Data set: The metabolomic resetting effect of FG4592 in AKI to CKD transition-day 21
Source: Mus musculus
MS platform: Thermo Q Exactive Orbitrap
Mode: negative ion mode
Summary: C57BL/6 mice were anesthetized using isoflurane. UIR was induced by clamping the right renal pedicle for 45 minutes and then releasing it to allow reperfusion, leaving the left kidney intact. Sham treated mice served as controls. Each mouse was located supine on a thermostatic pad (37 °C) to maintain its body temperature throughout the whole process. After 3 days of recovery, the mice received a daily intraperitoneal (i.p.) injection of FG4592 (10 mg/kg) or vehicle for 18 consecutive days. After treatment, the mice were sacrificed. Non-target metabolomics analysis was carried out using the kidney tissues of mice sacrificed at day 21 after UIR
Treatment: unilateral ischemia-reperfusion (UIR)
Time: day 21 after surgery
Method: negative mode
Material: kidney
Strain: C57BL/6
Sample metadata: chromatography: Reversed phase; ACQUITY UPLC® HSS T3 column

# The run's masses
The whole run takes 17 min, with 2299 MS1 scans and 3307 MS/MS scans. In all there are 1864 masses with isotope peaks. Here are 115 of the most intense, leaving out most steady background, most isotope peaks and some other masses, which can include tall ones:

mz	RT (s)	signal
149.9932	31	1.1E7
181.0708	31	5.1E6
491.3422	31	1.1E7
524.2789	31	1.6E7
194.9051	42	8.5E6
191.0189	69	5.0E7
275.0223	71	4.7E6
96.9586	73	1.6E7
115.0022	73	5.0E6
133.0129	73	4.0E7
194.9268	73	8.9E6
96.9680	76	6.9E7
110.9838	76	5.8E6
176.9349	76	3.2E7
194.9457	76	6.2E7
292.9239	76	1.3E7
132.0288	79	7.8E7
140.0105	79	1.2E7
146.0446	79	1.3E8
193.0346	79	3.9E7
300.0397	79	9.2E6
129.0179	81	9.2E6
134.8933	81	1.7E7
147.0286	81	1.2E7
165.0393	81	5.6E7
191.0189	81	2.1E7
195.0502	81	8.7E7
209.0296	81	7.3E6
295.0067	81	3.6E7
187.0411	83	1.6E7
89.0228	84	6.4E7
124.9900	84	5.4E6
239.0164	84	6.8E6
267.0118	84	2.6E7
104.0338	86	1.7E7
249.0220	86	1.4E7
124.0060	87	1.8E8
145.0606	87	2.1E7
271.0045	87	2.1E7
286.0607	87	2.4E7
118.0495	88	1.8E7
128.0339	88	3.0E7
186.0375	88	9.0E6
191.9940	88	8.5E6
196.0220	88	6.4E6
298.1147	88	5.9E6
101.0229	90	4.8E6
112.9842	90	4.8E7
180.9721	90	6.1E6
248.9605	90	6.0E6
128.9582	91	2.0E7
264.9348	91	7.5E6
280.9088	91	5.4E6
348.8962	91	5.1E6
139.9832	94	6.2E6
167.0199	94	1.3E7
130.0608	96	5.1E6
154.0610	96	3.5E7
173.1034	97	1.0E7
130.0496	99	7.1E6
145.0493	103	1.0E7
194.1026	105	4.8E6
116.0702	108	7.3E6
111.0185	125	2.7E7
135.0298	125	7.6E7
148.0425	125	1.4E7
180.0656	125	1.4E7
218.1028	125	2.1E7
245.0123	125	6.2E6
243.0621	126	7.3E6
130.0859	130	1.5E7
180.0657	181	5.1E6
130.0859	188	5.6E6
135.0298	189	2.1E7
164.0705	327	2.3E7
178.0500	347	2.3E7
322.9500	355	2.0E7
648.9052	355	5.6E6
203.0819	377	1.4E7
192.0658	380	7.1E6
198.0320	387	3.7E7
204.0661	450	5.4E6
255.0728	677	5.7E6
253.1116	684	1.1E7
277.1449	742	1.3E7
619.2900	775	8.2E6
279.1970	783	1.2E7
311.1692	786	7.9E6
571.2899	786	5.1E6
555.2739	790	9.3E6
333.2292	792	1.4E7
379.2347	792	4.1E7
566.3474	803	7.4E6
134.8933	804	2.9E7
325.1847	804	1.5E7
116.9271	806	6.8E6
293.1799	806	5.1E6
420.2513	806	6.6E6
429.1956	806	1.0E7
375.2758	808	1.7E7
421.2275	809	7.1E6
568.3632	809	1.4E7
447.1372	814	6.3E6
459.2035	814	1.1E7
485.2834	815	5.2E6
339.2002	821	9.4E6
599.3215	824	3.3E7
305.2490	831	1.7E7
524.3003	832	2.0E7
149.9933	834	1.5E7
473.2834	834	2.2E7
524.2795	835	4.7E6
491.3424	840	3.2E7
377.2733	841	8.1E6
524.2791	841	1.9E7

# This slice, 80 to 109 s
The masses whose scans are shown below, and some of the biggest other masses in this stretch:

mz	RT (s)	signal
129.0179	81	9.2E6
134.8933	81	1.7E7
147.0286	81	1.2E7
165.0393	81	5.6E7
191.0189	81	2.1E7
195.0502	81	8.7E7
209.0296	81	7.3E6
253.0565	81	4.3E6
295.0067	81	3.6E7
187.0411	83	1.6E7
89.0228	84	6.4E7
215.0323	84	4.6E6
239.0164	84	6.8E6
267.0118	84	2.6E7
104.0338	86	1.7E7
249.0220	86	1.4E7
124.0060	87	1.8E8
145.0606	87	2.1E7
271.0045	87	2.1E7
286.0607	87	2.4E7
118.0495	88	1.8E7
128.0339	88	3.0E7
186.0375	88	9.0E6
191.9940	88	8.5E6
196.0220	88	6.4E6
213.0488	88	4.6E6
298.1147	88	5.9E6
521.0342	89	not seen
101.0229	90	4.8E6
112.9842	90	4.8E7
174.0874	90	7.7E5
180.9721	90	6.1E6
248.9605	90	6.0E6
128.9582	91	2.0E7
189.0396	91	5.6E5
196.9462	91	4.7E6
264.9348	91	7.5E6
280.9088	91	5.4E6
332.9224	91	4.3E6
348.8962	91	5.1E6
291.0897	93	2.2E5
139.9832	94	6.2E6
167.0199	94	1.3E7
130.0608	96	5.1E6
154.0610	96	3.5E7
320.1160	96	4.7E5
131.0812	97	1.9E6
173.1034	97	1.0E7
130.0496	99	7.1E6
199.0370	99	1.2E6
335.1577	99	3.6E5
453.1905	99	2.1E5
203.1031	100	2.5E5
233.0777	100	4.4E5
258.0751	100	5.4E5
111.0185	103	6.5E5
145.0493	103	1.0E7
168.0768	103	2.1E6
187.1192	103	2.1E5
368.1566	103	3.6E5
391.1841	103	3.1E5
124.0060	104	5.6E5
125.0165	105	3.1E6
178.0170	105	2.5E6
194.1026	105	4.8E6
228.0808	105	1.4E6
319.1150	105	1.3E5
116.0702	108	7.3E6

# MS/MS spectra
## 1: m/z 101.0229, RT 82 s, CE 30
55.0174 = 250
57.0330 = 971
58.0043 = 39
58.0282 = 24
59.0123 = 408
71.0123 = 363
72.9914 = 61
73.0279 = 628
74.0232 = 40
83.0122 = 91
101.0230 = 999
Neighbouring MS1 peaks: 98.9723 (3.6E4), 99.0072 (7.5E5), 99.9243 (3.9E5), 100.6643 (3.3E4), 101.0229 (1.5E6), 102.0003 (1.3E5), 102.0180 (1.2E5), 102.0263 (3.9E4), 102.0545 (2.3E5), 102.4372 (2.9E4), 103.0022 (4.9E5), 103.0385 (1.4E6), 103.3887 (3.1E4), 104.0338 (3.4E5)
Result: Losses from the precursor: CO to 73.0279, CH2O to 71.0123, C2H2O to 59.0123, CO2 to 57.0330. Small ions: 73.0279 C3H5O2-, 72.9914 C2HO3-, 71.0123 C3H3O2-, 59.0123 C2H3O2-, 57.0330 C3H5O-, 55.0174 C3H3O-. No confident formula. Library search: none.

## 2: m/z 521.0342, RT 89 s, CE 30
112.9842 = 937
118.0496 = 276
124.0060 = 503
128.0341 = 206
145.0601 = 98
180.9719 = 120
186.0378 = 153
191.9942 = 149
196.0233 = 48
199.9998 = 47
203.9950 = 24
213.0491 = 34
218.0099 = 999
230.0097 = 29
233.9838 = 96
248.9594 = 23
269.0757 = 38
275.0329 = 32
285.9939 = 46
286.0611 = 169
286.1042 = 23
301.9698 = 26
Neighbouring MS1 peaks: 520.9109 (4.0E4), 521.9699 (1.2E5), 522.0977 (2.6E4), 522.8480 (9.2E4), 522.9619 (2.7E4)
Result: Small ions: 128.0341 C5H6NO3-, 118.0496 C4H8NO3-. No confident formula. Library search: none.

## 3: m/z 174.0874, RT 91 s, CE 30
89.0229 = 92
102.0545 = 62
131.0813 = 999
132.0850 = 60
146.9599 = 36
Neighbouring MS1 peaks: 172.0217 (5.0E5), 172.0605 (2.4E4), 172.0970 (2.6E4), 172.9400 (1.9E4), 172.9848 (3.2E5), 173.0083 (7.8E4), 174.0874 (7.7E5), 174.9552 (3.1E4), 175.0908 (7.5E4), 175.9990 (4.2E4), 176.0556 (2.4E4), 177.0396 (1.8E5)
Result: Composition C6H12N3O3-; not identified further.
Peaks:
- 89.0229 C3H5O3- (C3H7N3 lost)
- 102.0545 C4H8NO2- (C2H4N2O lost)
- 131.0813 C5H11N2O2- (HNCO lost)

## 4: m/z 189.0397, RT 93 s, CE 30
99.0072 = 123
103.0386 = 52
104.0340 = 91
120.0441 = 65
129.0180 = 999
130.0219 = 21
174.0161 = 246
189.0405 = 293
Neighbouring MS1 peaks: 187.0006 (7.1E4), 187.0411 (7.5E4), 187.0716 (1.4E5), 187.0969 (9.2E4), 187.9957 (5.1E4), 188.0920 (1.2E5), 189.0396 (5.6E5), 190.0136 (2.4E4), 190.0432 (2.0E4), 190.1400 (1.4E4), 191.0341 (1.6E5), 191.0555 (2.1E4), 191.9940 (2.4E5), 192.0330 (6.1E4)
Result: Composition C7H9O6-; not identified further.
Peaks:
- 99.0072 C4H3O3- (C3H6O3 lost)
- 103.0386 C4H7O3- (C3H2O3 lost)
- 129.0180 C5H5O4- (C2H4O2 lost)
- 189.0405 precursor

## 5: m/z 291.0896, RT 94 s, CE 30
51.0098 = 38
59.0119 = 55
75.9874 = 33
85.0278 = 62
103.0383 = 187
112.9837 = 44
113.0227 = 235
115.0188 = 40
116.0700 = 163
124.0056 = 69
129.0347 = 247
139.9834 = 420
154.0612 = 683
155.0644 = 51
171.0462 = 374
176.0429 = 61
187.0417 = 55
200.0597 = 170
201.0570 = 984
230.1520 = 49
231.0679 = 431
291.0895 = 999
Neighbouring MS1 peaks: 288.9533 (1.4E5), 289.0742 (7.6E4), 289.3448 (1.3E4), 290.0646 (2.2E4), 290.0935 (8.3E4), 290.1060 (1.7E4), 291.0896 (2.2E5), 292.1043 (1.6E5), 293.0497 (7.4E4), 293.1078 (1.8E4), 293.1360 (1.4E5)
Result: Losses from the precursor: C2H4O2 to 231.0679. Small ions: 103.0383 C4H7O3-. No confident formula. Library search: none.

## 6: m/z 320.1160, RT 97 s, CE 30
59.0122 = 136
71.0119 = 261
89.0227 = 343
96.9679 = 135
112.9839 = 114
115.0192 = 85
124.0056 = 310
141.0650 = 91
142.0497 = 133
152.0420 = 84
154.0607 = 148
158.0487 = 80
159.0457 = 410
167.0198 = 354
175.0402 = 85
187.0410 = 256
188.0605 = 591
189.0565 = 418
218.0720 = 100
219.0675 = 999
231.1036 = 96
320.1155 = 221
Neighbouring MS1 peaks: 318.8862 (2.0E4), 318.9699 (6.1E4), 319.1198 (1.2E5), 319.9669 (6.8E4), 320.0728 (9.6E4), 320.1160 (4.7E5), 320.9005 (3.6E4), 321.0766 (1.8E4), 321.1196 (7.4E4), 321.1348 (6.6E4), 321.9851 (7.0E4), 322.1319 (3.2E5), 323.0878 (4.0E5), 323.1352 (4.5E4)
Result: Small ions: 142.0497 C6H8NO3-, 89.0227 C3H5O3-, 71.0119 C3H3O2-, 59.0122 C2H3O2-. No confident formula. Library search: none.

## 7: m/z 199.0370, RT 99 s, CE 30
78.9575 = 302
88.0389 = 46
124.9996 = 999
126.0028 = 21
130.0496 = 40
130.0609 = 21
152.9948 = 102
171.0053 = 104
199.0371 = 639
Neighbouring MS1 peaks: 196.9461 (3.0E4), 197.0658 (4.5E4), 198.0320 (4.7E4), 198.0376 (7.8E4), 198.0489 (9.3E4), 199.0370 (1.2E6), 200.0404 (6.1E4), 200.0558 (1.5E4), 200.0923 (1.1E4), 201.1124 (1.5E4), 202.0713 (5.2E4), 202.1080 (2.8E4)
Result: Ion formula probably C5H12O6P-.
Peaks:
- 78.9575 O3P- (C5H12O3 lost)
- 124.9996 C2H6O4P- (C3H6O2 lost)
- 152.9948 C3H6O5P- (C2H6O lost)
- 171.0053 C3H8O6P- (C2H4 lost)
- 199.0371 precursor

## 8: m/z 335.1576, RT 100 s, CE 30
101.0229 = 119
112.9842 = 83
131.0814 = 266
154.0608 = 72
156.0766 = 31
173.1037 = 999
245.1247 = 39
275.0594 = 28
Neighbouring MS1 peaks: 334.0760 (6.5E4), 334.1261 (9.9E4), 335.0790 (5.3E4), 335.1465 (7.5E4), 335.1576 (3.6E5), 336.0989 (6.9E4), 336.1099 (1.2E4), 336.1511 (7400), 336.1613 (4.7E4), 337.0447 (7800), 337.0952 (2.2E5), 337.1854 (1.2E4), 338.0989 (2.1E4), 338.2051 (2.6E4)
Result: Ion C12H23N4O7-, likely [M-H]- of C12H24N4O7; structure open.
Possible structures for C12H24N4O7 [M-H]- (probability):
- NC(N)=NCCCC(NCC(=O)C(O)C(O)C(O)CO)C(=O)O, p=0.09
- NC(N)=NCCCC(N)C(=O)OCC(=O)C(O)C(O)C(O)CO, p=0.09
- N2-Fructopyranosylarginine, N=C(N)NCCCC(NCC1(O)OCC(O)C(O)C1O)C(=O)O, p=0.03
- other, p=0.79
Peaks:
- 101.0229 C4H5O3-
- 131.0814 C5H11N2O2-
- 154.0608 C6H8N3O2- (C6H15NO5 lost)
- 173.1037 C6H13N4O2- (C6H10O5 lost)

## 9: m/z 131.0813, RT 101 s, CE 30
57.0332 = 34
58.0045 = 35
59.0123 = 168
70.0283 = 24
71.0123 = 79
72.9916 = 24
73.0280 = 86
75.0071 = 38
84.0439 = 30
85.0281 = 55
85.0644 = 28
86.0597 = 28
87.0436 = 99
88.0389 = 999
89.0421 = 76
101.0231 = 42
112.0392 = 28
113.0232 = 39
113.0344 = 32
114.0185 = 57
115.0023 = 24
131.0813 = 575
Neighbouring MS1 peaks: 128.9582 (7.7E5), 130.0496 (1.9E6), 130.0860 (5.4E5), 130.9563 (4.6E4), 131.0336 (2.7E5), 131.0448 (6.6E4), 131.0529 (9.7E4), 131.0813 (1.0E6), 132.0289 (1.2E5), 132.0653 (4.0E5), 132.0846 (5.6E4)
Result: Ion C5H11N2O2-, likely [M-H]- of C5H12N2O2; structure open.
Possible structures for C5H12N2O2 [M-H]- (probability):
- 2-(1-aminoethylamino)propanoic acid, CC(N)NC(C)C(=O)O, p=0.33
- other, p=0.67
Peaks:
- 59.0123 C2H3O2- (C3H8N2 lost)
- 71.0123 C3H3O2- (C2H8N2 lost)
- 73.0280 C3H5O2- (C2H6N2 lost)
- 85.0281 C4H5O2- (CH6N2 lost)
- 87.0436 C4H7O2- (CH4N2 lost)
- 88.0389 C3H6NO2- (C2H5N lost)
- 131.0813 precursor

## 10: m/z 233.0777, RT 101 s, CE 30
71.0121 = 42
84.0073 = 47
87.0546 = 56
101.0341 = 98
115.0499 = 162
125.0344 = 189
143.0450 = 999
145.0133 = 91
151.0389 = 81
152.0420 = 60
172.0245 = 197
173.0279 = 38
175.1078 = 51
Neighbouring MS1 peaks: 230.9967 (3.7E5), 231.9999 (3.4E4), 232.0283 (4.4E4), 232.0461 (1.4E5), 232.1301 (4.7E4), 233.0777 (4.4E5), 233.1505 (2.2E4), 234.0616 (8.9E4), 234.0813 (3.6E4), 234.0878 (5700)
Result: [M-H]- of C8H14N2O6; best candidate, uncertain: O=CNCC(=O)NC1OC(CO)C(O)C1O.
Possible structures for C8H14N2O6 [M-H]- (probability):
- O=CNCC(=O)NC1OC(CO)C(O)C1O, p=0.51
- NC(=O)CN(C=O)C1OC(CO)C(O)C1O, p=0.03
- O=CNCC(=O)NC1OCC(O)C(O)C1O (in silico), p=0.03
- other, p=0.43
Peaks:
- 71.0121 C3H3O2- (C5H10N2O4 lost)
- 84.0073 C3H2NO2- (C5H11NO4 lost)
- 87.0546 C3H7N2O- (C5H6O5 lost)
- 101.0341 C3H5N2O2- (C5H8O4 lost)
- 115.0499 C4H7N2O2- (C4H6O4 lost)
- 125.0344 C5H5N2O2- (C3H8O4 lost)
- 143.0450 C5H7N2O3- (C3H6O3 lost)
- 145.0133 C5H5O5- (C3H8N2O lost)
- 172.0245 C6H6NO5- (C2H7NO lost)

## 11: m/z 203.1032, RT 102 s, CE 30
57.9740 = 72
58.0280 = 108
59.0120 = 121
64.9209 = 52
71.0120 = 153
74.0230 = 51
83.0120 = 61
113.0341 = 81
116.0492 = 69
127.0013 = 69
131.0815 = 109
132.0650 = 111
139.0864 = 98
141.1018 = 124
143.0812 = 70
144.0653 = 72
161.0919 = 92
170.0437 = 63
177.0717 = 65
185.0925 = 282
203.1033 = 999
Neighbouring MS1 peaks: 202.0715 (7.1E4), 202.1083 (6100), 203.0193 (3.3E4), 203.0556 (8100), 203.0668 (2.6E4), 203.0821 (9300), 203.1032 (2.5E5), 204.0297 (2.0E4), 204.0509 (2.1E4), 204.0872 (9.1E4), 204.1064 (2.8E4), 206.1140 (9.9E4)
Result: Composition C8H15N2O4-; not identified further. Likely class: Carboxylic acids and derivatives.
Peaks:
- 58.0280 C2H4NO- (C6H11NO3 lost)
- 71.0120 C3H3O2- (C5H12N2O2 lost)
- 74.0230 C2H4NO2- (C6H11NO2 lost)
- 83.0120 C4H3O2- (C4H12N2O2 lost)
- 113.0341 C4H5N2O2- (C4H10O2 lost)
- 131.0815 C5H11N2O2- (C3H4O2 lost)
- 132.0650 C5H10NO3- (C3H5NO lost)
- 139.0864 C7H11N2O- (CH2O2 + H2O lost)
- 141.1018 C7H13N2O- (CH2O3 lost)
- 143.0812 C6H11N2O2- (C2H4O2 lost)
- 144.0653 C6H10NO3- (C2H5NO lost)
- 161.0919 C6H13N2O3- (C2H2O lost)
- 185.0925 C8H13N2O3- (H2O lost)
- 203.1033 precursor

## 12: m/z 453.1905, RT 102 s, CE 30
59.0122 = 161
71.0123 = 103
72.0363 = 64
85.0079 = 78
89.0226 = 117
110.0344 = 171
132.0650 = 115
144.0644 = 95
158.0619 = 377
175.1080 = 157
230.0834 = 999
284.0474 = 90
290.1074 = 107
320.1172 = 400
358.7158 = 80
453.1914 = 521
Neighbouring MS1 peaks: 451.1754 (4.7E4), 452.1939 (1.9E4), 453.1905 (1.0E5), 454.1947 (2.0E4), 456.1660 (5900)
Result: Small ions: 132.0650 C5H10NO3-, 89.0226 C3H5O3-, 71.0123 C3H3O2-, 59.0122 C2H3O2-. No confident formula. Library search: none.

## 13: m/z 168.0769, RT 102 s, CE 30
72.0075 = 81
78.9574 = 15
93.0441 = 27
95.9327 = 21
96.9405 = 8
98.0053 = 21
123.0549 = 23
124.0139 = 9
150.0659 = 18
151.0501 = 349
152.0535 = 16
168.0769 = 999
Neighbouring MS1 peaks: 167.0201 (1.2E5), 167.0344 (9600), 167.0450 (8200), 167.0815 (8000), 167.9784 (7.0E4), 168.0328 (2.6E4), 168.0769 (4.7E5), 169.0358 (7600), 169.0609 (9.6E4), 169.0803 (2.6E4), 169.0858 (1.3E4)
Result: Composition C7H10N3O2-; not identified further. Likely class: Carboxylic acids and derivatives.
Peaks:
- 72.0075 C2H2NO2- (C5H8N2 lost)
- 93.0441 C5H5N2- (C2H5NO2 lost)
- 123.0549 C6H7N2O- (CH3NO lost)
- 150.0659 C7H8N3O- (H2O lost)
- 151.0501 C7H7N2O2- (NH3 lost)
- 168.0769 precursor

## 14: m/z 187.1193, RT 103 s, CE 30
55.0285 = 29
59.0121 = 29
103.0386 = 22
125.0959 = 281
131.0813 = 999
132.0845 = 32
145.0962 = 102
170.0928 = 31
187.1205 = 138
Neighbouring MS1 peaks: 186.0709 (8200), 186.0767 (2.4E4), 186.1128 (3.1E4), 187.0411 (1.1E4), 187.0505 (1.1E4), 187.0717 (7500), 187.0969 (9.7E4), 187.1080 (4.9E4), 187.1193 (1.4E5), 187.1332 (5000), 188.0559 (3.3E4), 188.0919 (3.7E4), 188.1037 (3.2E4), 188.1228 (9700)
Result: Likely Targinine, CNC(=N)NCCCC(N)C(=O)O (C7H16N4O2, [M-H]-). The spectrum may be mixed.
Possible structures for C7H16N4O2 [M-H]- (probability):
- Targinine, CNC(=N)NCCCC(N)C(=O)O, p=0.82
- other, p=0.18
Peaks:
- 131.0813 C5H11N2O2- from *NCCCC(N)C(=O)O
- 145.0962 C6H13N2O2- (CH2N2 lost)

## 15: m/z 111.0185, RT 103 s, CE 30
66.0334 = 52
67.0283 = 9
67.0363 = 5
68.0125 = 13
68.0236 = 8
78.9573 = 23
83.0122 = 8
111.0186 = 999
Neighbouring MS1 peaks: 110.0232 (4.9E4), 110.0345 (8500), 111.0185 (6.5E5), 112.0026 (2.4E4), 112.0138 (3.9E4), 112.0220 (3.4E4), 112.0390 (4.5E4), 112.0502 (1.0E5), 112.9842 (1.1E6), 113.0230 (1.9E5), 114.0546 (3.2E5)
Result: Ion C4H3N2O2-, likely [M-H]- of C4H4N2O2; structure open.

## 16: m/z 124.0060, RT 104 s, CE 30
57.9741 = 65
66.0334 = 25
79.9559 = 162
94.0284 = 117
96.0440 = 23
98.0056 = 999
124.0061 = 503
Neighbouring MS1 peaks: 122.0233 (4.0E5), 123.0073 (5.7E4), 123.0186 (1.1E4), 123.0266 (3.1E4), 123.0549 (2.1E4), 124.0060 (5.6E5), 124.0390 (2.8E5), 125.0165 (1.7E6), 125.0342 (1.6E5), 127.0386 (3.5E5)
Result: Ion formula probably C2H6NO3S-.

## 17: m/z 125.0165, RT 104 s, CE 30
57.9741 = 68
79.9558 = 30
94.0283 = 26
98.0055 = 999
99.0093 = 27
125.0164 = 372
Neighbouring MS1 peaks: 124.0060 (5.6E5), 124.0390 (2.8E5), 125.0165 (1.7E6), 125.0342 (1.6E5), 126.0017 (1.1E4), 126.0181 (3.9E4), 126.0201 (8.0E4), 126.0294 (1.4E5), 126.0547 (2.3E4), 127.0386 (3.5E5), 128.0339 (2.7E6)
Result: Ion C5H5N2S-, likely [M-H]- of C5H6N2S; structure open. A better scan would help confirm this.
Peaks:
- 57.9741 CNS- (C4H5N lost)
- 98.0055 C4H4NS- (HCN lost)
- 125.0164 precursor

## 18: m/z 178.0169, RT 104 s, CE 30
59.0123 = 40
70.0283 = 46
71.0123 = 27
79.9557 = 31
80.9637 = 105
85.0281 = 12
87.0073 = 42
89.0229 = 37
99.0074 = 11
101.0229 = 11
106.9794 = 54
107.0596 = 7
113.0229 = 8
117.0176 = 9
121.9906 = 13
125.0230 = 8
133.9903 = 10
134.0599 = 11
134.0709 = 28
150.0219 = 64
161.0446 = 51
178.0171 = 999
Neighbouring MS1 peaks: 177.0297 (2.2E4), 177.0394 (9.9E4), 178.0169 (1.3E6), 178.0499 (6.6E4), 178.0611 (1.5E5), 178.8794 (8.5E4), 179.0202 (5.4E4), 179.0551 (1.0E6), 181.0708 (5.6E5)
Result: Ion C5H8NO4S-, likely [M-H]- of C5H9NO4S; structure open.
Possible structures for C5H9NO4S [M-H]- (probability):
- O=CC=CNCCS(=O)(=O)O (in silico), p=0.07
- 2-(prop-2-enoylamino)ethanesulfonic acid, C=CC(=O)NCCS(=O)(=O)O, p=0.05
- 1-(prop-2-enoylamino)ethanesulfonic acid, C=CC(=O)NC(C)S(=O)(=O)O, p=0.05
- C=CN(C=O)CCS(=O)(=O)O (in silico), p=0.04
- other, p=0.79
Peaks:
- 59.0123 C2H3O2- (C3H5NO2S lost)
- 70.0283 C3H4NO- (C2H4O3S lost)
- 71.0123 C3H3O2- (C2H5NO2S lost)
- 80.9637 HO3S- (C5H7NO lost)
- 85.0281 C4H5O2- (CH3NO2S lost)
- 87.0073 C3H3O3- (C2H5NOS lost)
- 89.0229 C3H5O3- (C2H3NOS lost)
- 99.0074 C4H3O3- (CH5NOS lost)
- 101.0229 C4H5O3- (CH3NOS lost)
- 106.9794 C2H3O3S- (C3H5NO lost)
- 113.0229 C5H5O3- (H3NOS lost)
- 117.0176 C4H5O4- (CH3NS lost)
- 121.9906 C2H4NO3S- (C3H4O lost)
- 133.9903 C3H4NO3S- (C2H4O lost)
- 150.0219 C4H8NO3S- (CO lost)
- 178.0171 precursor

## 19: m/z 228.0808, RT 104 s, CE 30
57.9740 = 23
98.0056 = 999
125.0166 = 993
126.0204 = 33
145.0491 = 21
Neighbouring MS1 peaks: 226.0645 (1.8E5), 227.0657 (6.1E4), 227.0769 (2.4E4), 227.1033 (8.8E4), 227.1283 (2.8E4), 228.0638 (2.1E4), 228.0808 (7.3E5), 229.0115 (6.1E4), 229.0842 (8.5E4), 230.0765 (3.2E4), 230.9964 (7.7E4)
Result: Likely Ergothioneine, C[N+](C)(C)C(Cc1cnc([S-])[nH]1)C(=O)O (C9H15N3O2S, [M-H]-).
Possible structures for C9H15N3O2S [M-H]- (probability):
- Ergothioneine, C[N+](C)(C)C(Cc1cnc([S-])[nH]1)C(=O)O, p=0.83
- other, p=0.17
Peaks:
- 98.0056 C4H4NS- (C5H10N2O2 lost)
- 125.0166 C5H5N2S- (C4H9NO2 lost)

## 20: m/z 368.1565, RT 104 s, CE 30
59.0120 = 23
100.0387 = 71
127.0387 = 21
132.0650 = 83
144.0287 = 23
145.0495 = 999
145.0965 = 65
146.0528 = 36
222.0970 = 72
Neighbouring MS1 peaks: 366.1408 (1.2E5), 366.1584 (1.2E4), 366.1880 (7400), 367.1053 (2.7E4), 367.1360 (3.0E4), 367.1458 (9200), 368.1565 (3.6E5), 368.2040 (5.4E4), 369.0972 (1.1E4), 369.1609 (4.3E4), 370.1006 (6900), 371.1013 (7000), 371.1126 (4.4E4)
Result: Small ions: 132.0650 C5H10NO3-. No confident formula. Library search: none.

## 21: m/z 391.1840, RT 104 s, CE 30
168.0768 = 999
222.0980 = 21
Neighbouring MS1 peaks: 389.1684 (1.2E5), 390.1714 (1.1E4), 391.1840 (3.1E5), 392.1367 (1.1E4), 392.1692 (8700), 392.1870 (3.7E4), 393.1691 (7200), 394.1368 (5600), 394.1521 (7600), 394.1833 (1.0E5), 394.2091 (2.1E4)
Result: Ranked ion formulas (unconfirmed): C20H27N2O6- 0.15. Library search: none.

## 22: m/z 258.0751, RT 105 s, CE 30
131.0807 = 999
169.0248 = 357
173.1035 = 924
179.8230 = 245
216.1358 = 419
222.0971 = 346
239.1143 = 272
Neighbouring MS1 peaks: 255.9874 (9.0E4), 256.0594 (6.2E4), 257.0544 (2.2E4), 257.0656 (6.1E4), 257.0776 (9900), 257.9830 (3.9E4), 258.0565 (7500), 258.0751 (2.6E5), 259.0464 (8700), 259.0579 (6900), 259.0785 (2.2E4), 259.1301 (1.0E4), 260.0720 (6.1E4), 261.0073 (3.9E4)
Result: Losses from the precursor: HCl to 222.0971. Small ions: 131.0807 C5H11N2O2-. No confident formula. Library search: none.

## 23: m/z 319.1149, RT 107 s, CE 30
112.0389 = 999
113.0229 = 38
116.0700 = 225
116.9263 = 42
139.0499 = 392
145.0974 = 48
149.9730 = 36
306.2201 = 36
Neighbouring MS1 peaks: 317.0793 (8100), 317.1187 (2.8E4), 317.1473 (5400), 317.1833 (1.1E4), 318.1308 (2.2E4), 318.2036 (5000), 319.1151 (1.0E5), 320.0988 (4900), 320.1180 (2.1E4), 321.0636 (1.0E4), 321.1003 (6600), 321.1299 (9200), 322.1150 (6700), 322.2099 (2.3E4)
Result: Losses from the precursor: C6H12O6 to 139.0499. Small ions: 116.0700 C5H10NO2-, 112.0389 C5H6NO2-. Ranked ion formulas (unconfirmed): C12H19N2O8- 0.09. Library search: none.

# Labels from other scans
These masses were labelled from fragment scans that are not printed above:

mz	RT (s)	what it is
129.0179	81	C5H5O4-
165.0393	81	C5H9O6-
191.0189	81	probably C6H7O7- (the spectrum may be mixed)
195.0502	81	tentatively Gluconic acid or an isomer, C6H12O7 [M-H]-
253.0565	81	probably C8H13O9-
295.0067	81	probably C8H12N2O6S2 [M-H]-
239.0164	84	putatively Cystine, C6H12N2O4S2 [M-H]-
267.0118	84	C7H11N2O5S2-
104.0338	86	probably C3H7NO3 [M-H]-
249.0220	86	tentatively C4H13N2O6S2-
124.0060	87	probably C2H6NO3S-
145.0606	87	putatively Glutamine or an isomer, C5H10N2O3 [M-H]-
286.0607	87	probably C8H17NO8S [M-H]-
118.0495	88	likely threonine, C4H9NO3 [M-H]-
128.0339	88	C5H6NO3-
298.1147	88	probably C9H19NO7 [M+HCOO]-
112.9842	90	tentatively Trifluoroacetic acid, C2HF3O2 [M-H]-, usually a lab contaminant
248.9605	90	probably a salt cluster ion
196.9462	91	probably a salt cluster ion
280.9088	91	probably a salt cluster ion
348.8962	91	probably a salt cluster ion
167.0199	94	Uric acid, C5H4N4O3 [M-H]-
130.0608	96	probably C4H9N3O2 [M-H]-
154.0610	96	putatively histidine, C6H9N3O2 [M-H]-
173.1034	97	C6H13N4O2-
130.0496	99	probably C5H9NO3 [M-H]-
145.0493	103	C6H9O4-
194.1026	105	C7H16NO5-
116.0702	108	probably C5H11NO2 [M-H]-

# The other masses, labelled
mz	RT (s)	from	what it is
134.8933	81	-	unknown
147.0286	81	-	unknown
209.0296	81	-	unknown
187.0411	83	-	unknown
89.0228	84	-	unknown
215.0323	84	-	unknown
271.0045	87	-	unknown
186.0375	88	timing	probably [M-H+HCOONa]- of the molecule that gives 118.0495 (likely threonine)
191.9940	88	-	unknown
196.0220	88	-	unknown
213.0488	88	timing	probably [M-H+HCOONa]- of the molecule that gives 145.0606 (putatively Glutamine or an isomer)
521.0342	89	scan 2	unknown
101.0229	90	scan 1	unknown
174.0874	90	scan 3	C6H12N3O3-
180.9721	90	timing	probably [M-H+HCOONa]- of the molecule that gives 112.9842 (tentatively Trifluoroacetic acid), usually a lab contaminant
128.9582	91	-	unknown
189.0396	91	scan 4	C7H9O6-
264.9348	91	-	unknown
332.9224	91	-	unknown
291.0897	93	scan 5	unknown
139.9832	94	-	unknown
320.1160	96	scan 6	unknown
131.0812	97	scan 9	probably C5H12N2O2 [M-H]-
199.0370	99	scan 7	tentatively C5H12O6P-
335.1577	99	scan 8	probably C12H24N4O7 [M-H]-
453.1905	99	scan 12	unknown
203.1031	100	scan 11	C8H15N2O4-
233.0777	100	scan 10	tentatively O=CNCC(=O)NC1OC(CO)C(O)C1O, C8H14N2O6 [M-H]-
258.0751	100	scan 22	unknown
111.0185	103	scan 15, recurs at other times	probably C4H4N2O2 [M-H]- (perhaps background, or a peak's tail)
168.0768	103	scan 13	C7H10N3O2-
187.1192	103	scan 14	likely Targinine, C7H16N4O2 [M-H]- (the spectrum may be mixed)
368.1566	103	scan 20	unknown
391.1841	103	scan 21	unknown
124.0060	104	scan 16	tentatively C2H6NO3S-
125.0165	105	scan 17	probably C5H6N2S [M-H]-
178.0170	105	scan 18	probably C5H9NO4S [M-H]-
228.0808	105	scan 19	likely Ergothioneine, C9H15N3O2S [M-H]-
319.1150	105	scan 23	unknown

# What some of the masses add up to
- At 87 s, 2 masses probably come from one molecule, putatively Glutamine or an isomer (C5H10N2O3): 145.0606 [M-H]- and 213.0488 [M-H+HCOONa]-.
- At 88 s, 2 masses probably come from one molecule, likely threonine (C4H9NO3): 118.0495 [M-H]- and 186.0375 [M-H+HCOONa]-.
- At 90 s, 2 masses probably come from one molecule, tentatively Trifluoroacetic acid (C2HF3O2), usually a lab contaminant: 112.9842 [M-H]- and 180.9721 [M-H+HCOONa]-.